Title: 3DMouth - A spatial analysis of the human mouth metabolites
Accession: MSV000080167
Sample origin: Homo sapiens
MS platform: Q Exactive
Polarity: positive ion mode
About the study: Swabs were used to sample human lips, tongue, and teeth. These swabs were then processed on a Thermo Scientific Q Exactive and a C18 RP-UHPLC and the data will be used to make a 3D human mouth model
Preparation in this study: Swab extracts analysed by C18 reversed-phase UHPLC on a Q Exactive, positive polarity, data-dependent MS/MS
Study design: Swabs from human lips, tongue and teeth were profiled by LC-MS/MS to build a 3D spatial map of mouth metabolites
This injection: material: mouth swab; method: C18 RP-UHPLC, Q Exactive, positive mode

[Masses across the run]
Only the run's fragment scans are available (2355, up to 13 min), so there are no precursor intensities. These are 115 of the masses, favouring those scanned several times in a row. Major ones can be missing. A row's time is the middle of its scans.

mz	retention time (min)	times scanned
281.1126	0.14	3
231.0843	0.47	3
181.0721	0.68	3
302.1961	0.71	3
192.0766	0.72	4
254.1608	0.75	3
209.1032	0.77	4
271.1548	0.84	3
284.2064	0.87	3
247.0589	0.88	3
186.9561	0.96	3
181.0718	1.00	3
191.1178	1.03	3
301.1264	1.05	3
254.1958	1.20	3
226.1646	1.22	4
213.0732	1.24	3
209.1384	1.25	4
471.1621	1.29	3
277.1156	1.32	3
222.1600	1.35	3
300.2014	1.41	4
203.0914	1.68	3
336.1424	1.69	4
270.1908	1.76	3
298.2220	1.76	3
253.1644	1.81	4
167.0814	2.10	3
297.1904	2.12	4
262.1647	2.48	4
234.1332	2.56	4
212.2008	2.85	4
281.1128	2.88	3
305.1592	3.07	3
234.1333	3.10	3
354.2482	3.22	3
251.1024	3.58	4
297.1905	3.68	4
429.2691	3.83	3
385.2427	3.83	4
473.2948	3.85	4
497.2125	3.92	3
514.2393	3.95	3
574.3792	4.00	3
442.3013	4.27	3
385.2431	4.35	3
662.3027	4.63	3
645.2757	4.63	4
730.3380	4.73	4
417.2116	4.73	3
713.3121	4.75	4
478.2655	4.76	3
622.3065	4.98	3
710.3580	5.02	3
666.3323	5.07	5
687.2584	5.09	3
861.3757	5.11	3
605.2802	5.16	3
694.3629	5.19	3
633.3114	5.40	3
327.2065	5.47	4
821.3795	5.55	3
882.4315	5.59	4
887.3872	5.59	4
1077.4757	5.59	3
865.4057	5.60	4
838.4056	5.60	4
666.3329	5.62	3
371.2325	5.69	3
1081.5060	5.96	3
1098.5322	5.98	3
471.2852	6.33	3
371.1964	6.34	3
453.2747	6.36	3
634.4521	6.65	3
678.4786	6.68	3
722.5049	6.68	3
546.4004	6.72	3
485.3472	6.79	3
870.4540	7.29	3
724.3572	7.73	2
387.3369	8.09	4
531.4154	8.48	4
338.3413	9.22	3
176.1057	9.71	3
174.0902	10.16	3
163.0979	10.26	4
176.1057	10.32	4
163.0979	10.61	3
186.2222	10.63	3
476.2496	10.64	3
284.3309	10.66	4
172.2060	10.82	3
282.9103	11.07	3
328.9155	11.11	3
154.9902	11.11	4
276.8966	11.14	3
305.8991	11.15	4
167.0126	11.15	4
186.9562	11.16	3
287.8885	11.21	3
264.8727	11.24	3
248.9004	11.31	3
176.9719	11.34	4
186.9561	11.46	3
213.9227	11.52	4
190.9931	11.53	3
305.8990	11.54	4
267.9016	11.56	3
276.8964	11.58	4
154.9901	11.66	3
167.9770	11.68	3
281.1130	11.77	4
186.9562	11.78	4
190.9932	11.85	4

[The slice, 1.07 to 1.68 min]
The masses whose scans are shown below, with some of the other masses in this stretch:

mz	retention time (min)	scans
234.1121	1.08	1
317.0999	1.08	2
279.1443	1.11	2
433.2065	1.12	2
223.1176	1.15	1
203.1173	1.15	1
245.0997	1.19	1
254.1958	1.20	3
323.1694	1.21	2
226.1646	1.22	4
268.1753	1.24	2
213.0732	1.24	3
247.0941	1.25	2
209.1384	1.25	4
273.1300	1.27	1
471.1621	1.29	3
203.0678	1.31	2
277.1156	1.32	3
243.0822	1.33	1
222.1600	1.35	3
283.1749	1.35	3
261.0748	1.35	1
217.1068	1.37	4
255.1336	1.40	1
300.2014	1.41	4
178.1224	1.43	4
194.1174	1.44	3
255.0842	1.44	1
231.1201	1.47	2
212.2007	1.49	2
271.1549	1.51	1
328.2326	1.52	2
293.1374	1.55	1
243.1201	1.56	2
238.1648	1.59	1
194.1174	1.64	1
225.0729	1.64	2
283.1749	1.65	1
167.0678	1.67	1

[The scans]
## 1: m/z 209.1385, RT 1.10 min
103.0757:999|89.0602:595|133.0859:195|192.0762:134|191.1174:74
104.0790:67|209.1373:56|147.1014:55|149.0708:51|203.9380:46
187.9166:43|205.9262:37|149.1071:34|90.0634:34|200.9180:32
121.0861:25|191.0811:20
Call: Likely COCCOCCOCCOCCO (C9H20O5, [M+H]+). (p = 0.74).
Possible structures for C9H20O5 [M+H]+ (probability):
- COCCOCCOCCOCCO, p=0.74
- other, p=0.26
Peak assignments:
- 89.0602 C4H9O2+
- 103.0757 C5H11O2+
- 147.1014 C7H15O3+ loss of C2H6O2
- 209.1373 precursor

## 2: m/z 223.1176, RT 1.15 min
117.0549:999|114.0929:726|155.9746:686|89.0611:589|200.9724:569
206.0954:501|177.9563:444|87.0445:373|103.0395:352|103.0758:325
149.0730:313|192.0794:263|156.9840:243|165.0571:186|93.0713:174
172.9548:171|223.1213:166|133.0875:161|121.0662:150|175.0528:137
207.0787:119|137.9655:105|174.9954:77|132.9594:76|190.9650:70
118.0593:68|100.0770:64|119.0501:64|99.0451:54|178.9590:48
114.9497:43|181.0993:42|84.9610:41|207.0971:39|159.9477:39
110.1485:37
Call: Likely formula C9H18O6 ([M+H]+, ion C9H19O6+). Much of the strong signal is not assigned to this ion.

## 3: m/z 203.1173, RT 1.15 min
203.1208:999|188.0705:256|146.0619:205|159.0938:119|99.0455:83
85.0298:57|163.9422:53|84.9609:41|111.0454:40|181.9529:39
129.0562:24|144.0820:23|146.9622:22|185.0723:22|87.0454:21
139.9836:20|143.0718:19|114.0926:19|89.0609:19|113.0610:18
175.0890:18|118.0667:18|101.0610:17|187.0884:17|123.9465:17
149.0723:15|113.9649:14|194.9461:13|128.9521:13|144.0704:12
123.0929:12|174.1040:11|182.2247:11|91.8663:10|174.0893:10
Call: Composition C12H15N2O+; not identified further. This scan alone may not settle the call.

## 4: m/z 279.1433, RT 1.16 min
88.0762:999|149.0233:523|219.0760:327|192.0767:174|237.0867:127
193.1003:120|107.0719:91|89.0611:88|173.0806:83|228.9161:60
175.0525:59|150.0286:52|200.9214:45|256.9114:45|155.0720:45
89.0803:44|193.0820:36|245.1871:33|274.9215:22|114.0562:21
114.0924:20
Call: Likely formula C13H18N4O3 ([M+H]+, ion C13H19N4O3+). (p = 0.88).
Peak assignments:
- 88.0762 C4H10NO+
- 107.0719 C4H11O3+
- 149.0233 C8H5O3+
- 175.0525 C9H7N2O2+
- 192.0767 C9H10N3O2+ loss of C4H9NO
- 219.0760 C11H11N2O3+ loss of C2H8N2

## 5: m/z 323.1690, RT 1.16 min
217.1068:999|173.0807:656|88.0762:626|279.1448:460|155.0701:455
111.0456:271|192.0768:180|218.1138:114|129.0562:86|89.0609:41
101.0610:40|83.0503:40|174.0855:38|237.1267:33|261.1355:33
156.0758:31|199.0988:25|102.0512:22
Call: Tentative composition C14H27O8+. (p = 0.89).
Peak assignments:
- 83.0503 C5H7O+
- 89.0609 C4H9O2+
- 101.0610 C5H9O2+
- 111.0456 C6H7O2+
- 129.0562 C6H9O3+
- 173.0807 C8H13O4+
- 217.1068 C10H17O5+
- 279.1448 C12H23O7+ loss of C2H4O

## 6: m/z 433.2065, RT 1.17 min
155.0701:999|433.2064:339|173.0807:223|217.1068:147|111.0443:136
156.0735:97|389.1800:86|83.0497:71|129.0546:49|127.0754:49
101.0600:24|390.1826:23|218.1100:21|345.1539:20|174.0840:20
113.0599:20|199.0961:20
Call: [M+H]+ of C20H32O10; best candidate, uncertain: 1,4,7,14,17,20-hexaoxacyclohexacosane-8,13,21,26-tetrone, O=C1CCCCC(=O)OCCOCCOC(=O)CCCCC(=O)OCCOCCO1. (p = 0.67).
Possible structures for C20H32O10 [M+H]+ (probability):
- 1,4,7,14,17,20-hexaoxacyclohexacosane-8,13,21,26-tetrone, O=C1CCCCC(=O)OCCOCCOC(=O)CCCCC(=O)OCCOCCO1, p=0.67
- other, p=0.33
Peak assignments:
- 83.0497 C5H7O+
- 111.0443 C6H7O2+
- 127.0754 C7H11O2+
- 129.0546 C6H9O3+
- 173.0807 C8H13O4+
- 217.1068 C10H17O5+
- 389.1800 C18H29O9+ loss of C2H4O
- 433.2064 precursor

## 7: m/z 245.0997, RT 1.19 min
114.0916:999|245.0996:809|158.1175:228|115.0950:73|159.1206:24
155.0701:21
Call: Appears at about the same time as scan 2, and the two masses fit one molecule, C9H18O6, as [M+H]+ there and [M+Na]+ here. Without that clue: Tentative composition C10H14N4NaO2+. This scan alone may not settle the call. (p = 0.62).
Peak assignments:
- 114.0916 C6H12NO+
- 245.0996 precursor

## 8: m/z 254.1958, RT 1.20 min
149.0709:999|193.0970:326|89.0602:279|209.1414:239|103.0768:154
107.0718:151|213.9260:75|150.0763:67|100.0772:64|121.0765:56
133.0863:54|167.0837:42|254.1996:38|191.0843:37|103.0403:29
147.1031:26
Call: Tentative composition C11H28NO5+. This scan alone may not settle the call. Much of the strong signal is not assigned to this ion.

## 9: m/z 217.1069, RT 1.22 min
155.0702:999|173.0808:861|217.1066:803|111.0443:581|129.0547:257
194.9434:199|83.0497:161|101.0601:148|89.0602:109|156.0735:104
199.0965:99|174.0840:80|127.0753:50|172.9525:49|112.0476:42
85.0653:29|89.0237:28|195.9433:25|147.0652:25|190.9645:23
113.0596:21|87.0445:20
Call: Composition C10H17O5+; not identified further. Possibly formed in the source. (p = 0.99).
Peak assignments:
- 83.0497 C5H7O+
- 89.0602 C4H9O2+
- 101.0601 C5H9O2+
- 111.0443 C6H7O2+
- 127.0753 C7H11O2+ loss of C3H6O3
- 129.0547 C6H9O3+ loss of C4H8O2
- 173.0808 C8H13O4+ loss of C2H4O
- 199.0965 C10H15O4+ loss of H2O
- 217.1066 precursor

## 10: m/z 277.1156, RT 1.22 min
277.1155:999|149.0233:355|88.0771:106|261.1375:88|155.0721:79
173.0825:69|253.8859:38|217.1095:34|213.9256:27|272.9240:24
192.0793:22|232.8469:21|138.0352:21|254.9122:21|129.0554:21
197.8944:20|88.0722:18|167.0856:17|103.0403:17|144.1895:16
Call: Tentatively Cc1ccc(NC(=O)OCCOCCO)cc1N or a related isomer (C12H18N2O4, [M+Na]+). Another ion of the same compound would help confirm this. (p = 0.50).
Peak assignments:
- 88.0771 C4H10NO+
- 103.0403 C4H7O3+
- 129.0554 C6H9O3+
- 149.0233 C8H5O3+
- 173.0825 C8H13O4+
- 277.1155 precursor

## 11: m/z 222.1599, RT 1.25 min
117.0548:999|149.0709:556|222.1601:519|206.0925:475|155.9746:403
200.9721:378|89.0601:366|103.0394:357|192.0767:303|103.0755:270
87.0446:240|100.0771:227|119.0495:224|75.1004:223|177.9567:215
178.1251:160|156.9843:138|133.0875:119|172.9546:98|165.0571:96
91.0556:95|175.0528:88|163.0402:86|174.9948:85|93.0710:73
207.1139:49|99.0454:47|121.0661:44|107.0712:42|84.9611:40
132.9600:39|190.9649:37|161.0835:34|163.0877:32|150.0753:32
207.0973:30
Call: Likely formula C12H19N3O ([M+H]+, ion C12H20N3O+). Much of the strong signal is not assigned to this ion.

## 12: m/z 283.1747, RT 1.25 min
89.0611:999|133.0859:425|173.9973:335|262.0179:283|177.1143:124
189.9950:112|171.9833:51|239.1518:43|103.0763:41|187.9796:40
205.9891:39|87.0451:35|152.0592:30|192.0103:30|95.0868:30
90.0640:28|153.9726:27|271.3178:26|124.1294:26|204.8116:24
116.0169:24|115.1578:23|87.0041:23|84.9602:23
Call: [M+H]+ of C12H26O7; best candidate, uncertain: Hexaethylene glycol, OCCOCCOCCOCCOCCOCCO. (p = 0.69).
Possible structures for C12H26O7 [M+H]+ (probability):
- Hexaethylene glycol, OCCOCCOCCOCCOCCOCCO, p=0.69
- other, p=0.31
Peak assignments:
- 89.0611 C4H9O2+
- 103.0763 C5H11O2+
- 177.1143 C8H17O4+
- 239.1518 C10H23O6+ loss of C2H4O

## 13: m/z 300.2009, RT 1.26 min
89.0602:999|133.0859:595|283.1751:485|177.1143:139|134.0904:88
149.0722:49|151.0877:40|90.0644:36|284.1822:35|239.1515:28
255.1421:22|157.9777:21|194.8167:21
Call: Comes out with scan 12, and together they fit one molecule, C12H26O7, as [M+H]+ there and [M+NH4]+ here. C12H26O7, seen as [M+NH4]+; assigned to Hexaethylene glycol, OCCOCCOCCOCCOCCOCCO. (p = 0.93).
Possible structures for C12H26O7 [M+NH4]+ (probability):
- Hexaethylene glycol, OCCOCCOCCOCCOCCOCCO, p=0.93
- other, p=0.07
Peak assignments:
- 89.0602 C4H9O2+
- 283.1751 C12H27O7+ loss of NH3

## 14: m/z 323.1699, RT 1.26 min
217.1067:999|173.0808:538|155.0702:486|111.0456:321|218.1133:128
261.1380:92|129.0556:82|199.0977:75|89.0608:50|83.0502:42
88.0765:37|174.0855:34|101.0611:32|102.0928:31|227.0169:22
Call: Composition C14H27O8+; not identified further. (p = 0.98).
Peak assignments:
- 83.0502 C5H7O+
- 89.0608 C4H9O2+
- 111.0456 C6H7O2+
- 129.0556 C6H9O3+
- 173.0808 C8H13O4+
- 217.1067 C10H17O5+

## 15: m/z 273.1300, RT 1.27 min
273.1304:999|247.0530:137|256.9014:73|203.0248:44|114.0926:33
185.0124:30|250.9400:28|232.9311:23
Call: Tentative composition C11H22NaO6+. Another ion of the same compound would help confirm this.

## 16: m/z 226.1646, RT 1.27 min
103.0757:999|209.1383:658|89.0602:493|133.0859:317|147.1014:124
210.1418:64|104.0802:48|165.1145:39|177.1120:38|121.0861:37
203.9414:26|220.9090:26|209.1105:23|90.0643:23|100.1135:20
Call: Appears at about the same time as scan 1, and the two masses fit one molecule, C9H20O5, as [M+H]+ there and [M+NH4]+ here. Likely COCCOCCOCCOCCO (C9H20O5, [M+NH4]+). (p = 0.81). Class: Organooxygen compounds.
Possible structures for C9H20O5 [M+NH4]+ (probability):
- COCCOCCOCCOCCO, p=0.81
- other, p=0.19
Peak assignments:
- 89.0602 C4H9O2+
- 103.0757 C5H11O2+
- 147.1014 C7H15O3+
- 209.1383 C9H21O5+ loss of NH3

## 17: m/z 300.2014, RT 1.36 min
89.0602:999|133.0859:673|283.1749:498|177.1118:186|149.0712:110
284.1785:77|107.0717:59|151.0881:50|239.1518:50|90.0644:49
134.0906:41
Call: Elutes with scan 12, and the two masses fit one molecule, C12H26O7, as [M+H]+ there and [M+NH4]+ here. C12H26O7, seen as [M+NH4]+; assigned to Hexaethylene glycol, OCCOCCOCCOCCOCCOCCO. (p = 0.93).
Possible structures for C12H26O7 [M+NH4]+ (probability):
- Hexaethylene glycol, OCCOCCOCCOCCOCCOCCO, p=0.93
- other, p=0.07
Peak assignments:
- 89.0602 C4H9O2+
- 107.0717 C4H11O3+
- 239.1518 C10H23O6+ loss of C2H7NO
- 283.1749 C12H27O7+ loss of NH3

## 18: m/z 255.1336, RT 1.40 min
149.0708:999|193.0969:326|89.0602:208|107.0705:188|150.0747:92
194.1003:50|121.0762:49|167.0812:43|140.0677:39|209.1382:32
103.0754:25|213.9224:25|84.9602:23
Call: Comes out with scan 10, and together they fit one molecule, C12H18N2O4, as [M+Na]+ there and [M+H]+ here. Tentatively Cc1ccc(NC(=O)OCCOCCO)cc1N or a related isomer (C12H18N2O4, [M+H]+). (p = 0.51). Class: Benzene and substituted derivatives.
Possible structures for C12H18N2O4 [M+H]+ (probability):
- Cc1ccc(NC(=O)OCCOCCO)cc1N, p=0.39
- Cc1ccc(N)cc1NC(=O)OCCOCCO, p=0.21
- Cc1c(N)cccc1NC(=O)OCCOCCO, p=0.15
- other, p=0.25
Peak assignments:
- 89.0602 C4H9O2+
- 107.0705 C4H11O3+
- 121.0762 C7H9N2+
- 149.0708 C8H9N2O+
- 167.0812 C8H11N2O2+ loss of C4H8O2
- 193.0969 C10H13N2O2+ loss of C2H6O2

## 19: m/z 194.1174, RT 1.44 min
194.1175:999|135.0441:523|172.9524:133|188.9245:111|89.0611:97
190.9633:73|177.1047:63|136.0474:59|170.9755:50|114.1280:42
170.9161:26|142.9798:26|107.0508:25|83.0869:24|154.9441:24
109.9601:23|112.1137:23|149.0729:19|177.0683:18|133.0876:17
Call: Composition C11H16NO2+; not identified further. (p = 0.98).
Peak assignments:
- 83.0869 C6H11+
- 107.0508 C7H7O+ loss of C4H9NO
- 112.1137 C7H14N+ loss of C4H2O2
- 135.0441 C8H7O2+ loss of C3H9N
- 194.1175 precursor

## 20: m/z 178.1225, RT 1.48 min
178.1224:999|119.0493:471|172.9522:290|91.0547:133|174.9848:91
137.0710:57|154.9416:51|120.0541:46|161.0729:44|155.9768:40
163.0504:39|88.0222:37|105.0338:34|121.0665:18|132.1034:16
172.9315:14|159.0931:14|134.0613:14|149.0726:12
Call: Composition C11H16NO+; not identified further. (p = 1.00).
Peak assignments:
- 91.0547 C7H7+ loss of C4H9NO
- 105.0338 C7H5O+ loss of C4H11N
- 119.0493 C8H7O+ loss of C3H9N
- 178.1224 precursor

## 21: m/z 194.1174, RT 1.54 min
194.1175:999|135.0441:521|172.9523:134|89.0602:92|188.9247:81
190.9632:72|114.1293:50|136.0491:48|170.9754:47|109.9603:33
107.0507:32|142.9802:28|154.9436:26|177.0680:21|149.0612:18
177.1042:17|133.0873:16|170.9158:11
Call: Composition C11H16NO2+; not identified further. (p = 0.99).
Peak assignments:
- 107.0507 C7H7O+ loss of C4H9NO
- 135.0441 C8H7O2+ loss of C3H9N
- 194.1175 precursor

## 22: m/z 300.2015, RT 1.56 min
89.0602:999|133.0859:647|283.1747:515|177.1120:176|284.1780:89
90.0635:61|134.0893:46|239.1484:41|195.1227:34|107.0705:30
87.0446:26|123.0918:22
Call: This mass peaks at the same time as that of scan 12, and the two masses fit one molecule, C12H26O7, as [M+H]+ there and [M+NH4]+ here. C12H26O7, seen as [M+NH4]+; assigned to Hexaethylene glycol, OCCOCCOCCOCCOCCOCCO. (p = 0.94).
Possible structures for C12H26O7 [M+NH4]+ (probability):
- Hexaethylene glycol, OCCOCCOCCOCCOCCOCCO, p=0.94
- other, p=0.06
Peak assignments:
- 89.0602 C4H9O2+
- 239.1484 C10H23O6+ loss of C2H7NO
- 283.1747 C12H27O7+ loss of NH3

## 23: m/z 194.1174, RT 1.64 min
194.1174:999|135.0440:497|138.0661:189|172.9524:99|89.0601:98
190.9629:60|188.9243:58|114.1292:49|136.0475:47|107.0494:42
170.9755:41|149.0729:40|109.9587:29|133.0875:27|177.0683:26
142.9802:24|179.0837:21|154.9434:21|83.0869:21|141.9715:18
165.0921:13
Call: Composition C11H16NO2+; not identified further. (p = 0.99).
Peak assignments:
- 83.0869 C6H11+
- 107.0494 C7H7O+ loss of C4H9NO
- 135.0440 C8H7O2+ loss of C3H9N
- 194.1174 precursor

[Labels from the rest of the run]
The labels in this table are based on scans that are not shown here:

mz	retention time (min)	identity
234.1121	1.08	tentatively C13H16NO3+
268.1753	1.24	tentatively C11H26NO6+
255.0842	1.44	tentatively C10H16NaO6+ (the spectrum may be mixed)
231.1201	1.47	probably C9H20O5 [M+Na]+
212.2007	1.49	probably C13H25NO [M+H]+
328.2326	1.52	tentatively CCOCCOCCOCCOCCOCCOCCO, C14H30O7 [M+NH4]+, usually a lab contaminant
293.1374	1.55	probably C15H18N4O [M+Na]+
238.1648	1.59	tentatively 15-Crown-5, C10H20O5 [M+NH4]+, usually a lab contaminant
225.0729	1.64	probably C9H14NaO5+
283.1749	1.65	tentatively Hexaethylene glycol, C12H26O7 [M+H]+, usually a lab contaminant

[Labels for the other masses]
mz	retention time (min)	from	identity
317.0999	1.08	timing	probably [M+K]+ of the molecule that gives 279.1443 (C13H18N4O3)
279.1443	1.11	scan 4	probably C13H18N4O3 [M+H]+
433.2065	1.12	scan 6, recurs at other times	tentatively 1,4,7,14,17,20-hexaoxacyclohexacosane-8,13,21,26-tetrone, C20H32O10 [M+H]+, usually a lab contaminant (perhaps background, or a peak's tail)
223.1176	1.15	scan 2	probably C9H18O6 [M+H]+ (the spectrum may be mixed)
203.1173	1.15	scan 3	probably C12H15N2O+
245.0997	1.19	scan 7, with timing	tentatively C10H14N4NaO2+, though it may just be [M+Na]+ of the molecule that gives 223.1176 (C9H18O6)
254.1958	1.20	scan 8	tentatively C11H28NO5+ (the spectrum may be mixed)
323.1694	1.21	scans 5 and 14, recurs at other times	tentatively C14H27O8+ (perhaps background, or a peak's tail)
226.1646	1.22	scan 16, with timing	probably [M+NH4]+ of the molecule that gives 209.1384 (likely COCCOCCOCCOCCO), usually a lab contaminant
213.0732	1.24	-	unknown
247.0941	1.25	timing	probably [M+K]+ of the molecule that gives 209.1384 (likely COCCOCCOCCOCCO), usually a lab contaminant
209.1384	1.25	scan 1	likely COCCOCCOCCOCCO, C9H20O5 [M+H]+, usually a lab contaminant
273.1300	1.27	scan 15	tentatively C11H22NaO6+
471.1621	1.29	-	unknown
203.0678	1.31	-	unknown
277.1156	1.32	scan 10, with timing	probably [M+Na]+ of the molecule that gives 255.1336 (tentatively Cc1ccc(NC(=O)OCCOCCO)cc1N or an isomer)
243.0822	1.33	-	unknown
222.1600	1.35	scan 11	probably C12H19N3O [M+H]+ (the spectrum may be mixed)
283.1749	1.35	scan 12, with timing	probably [M+H]+ of the molecule that gives 300.2014 (Hexaethylene glycol), usually a lab contaminant
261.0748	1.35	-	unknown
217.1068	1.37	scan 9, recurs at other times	C10H17O5+ (perhaps background, or a peak's tail)
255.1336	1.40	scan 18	tentatively Cc1ccc(NC(=O)OCCOCCO)cc1N or an isomer, C12H18N2O4 [M+H]+
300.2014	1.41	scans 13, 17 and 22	Hexaethylene glycol, C12H26O7 [M+NH4]+, usually a lab contaminant
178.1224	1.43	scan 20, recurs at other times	C11H16NO+ (perhaps background, or a peak's tail)
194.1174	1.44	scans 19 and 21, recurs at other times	C11H16NO2+ (perhaps background, or a peak's tail)
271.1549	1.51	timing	probably [M+H]+ of the molecule that gives 293.1374 (C15H18N4O)
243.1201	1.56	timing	probably [M+Na]+ of the molecule that gives 238.1648 (tentatively 15-Crown-5), usually a lab contaminant
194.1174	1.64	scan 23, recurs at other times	C11H16NO2+ (perhaps background, or a peak's tail)
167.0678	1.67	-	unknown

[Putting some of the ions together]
- At 1.11 min, 2 masses probably come from one molecule, C13H18N4O3: 279.1443 [M+H]+ and 317.0999 [M+K]+.
- At 1.25 min, 3 masses probably come from one molecule, likely COCCOCCOCCOCCO (C9H20O5), usually a lab contaminant: 209.1384 [M+H]+, 226.1646 [M+NH4]+ and 247.0941 [M+K]+.
- At 1.40 min, 2 masses probably come from one molecule, tentatively Cc1ccc(NC(=O)OCCOCCO)cc1N or an isomer (C12H18N2O4): 255.1336 [M+H]+ and 277.1156 [M+Na]+.
- At 1.41 min, 2 masses probably come from one molecule, Hexaethylene glycol (C12H26O7), usually a lab contaminant: 300.2014 [M+NH4]+ and 283.1749 [M+H]+.
- At 1.55 min, 2 masses probably come from one molecule, C15H18N4O: 293.1374 [M+Na]+ and 271.1549 [M+H]+.
- At 1.59 min, 2 masses probably come from one molecule, tentatively 15-Crown-5 (C10H20O5), usually a lab contaminant: 238.1648 [M+NH4]+ and 243.1201 [M+Na]+.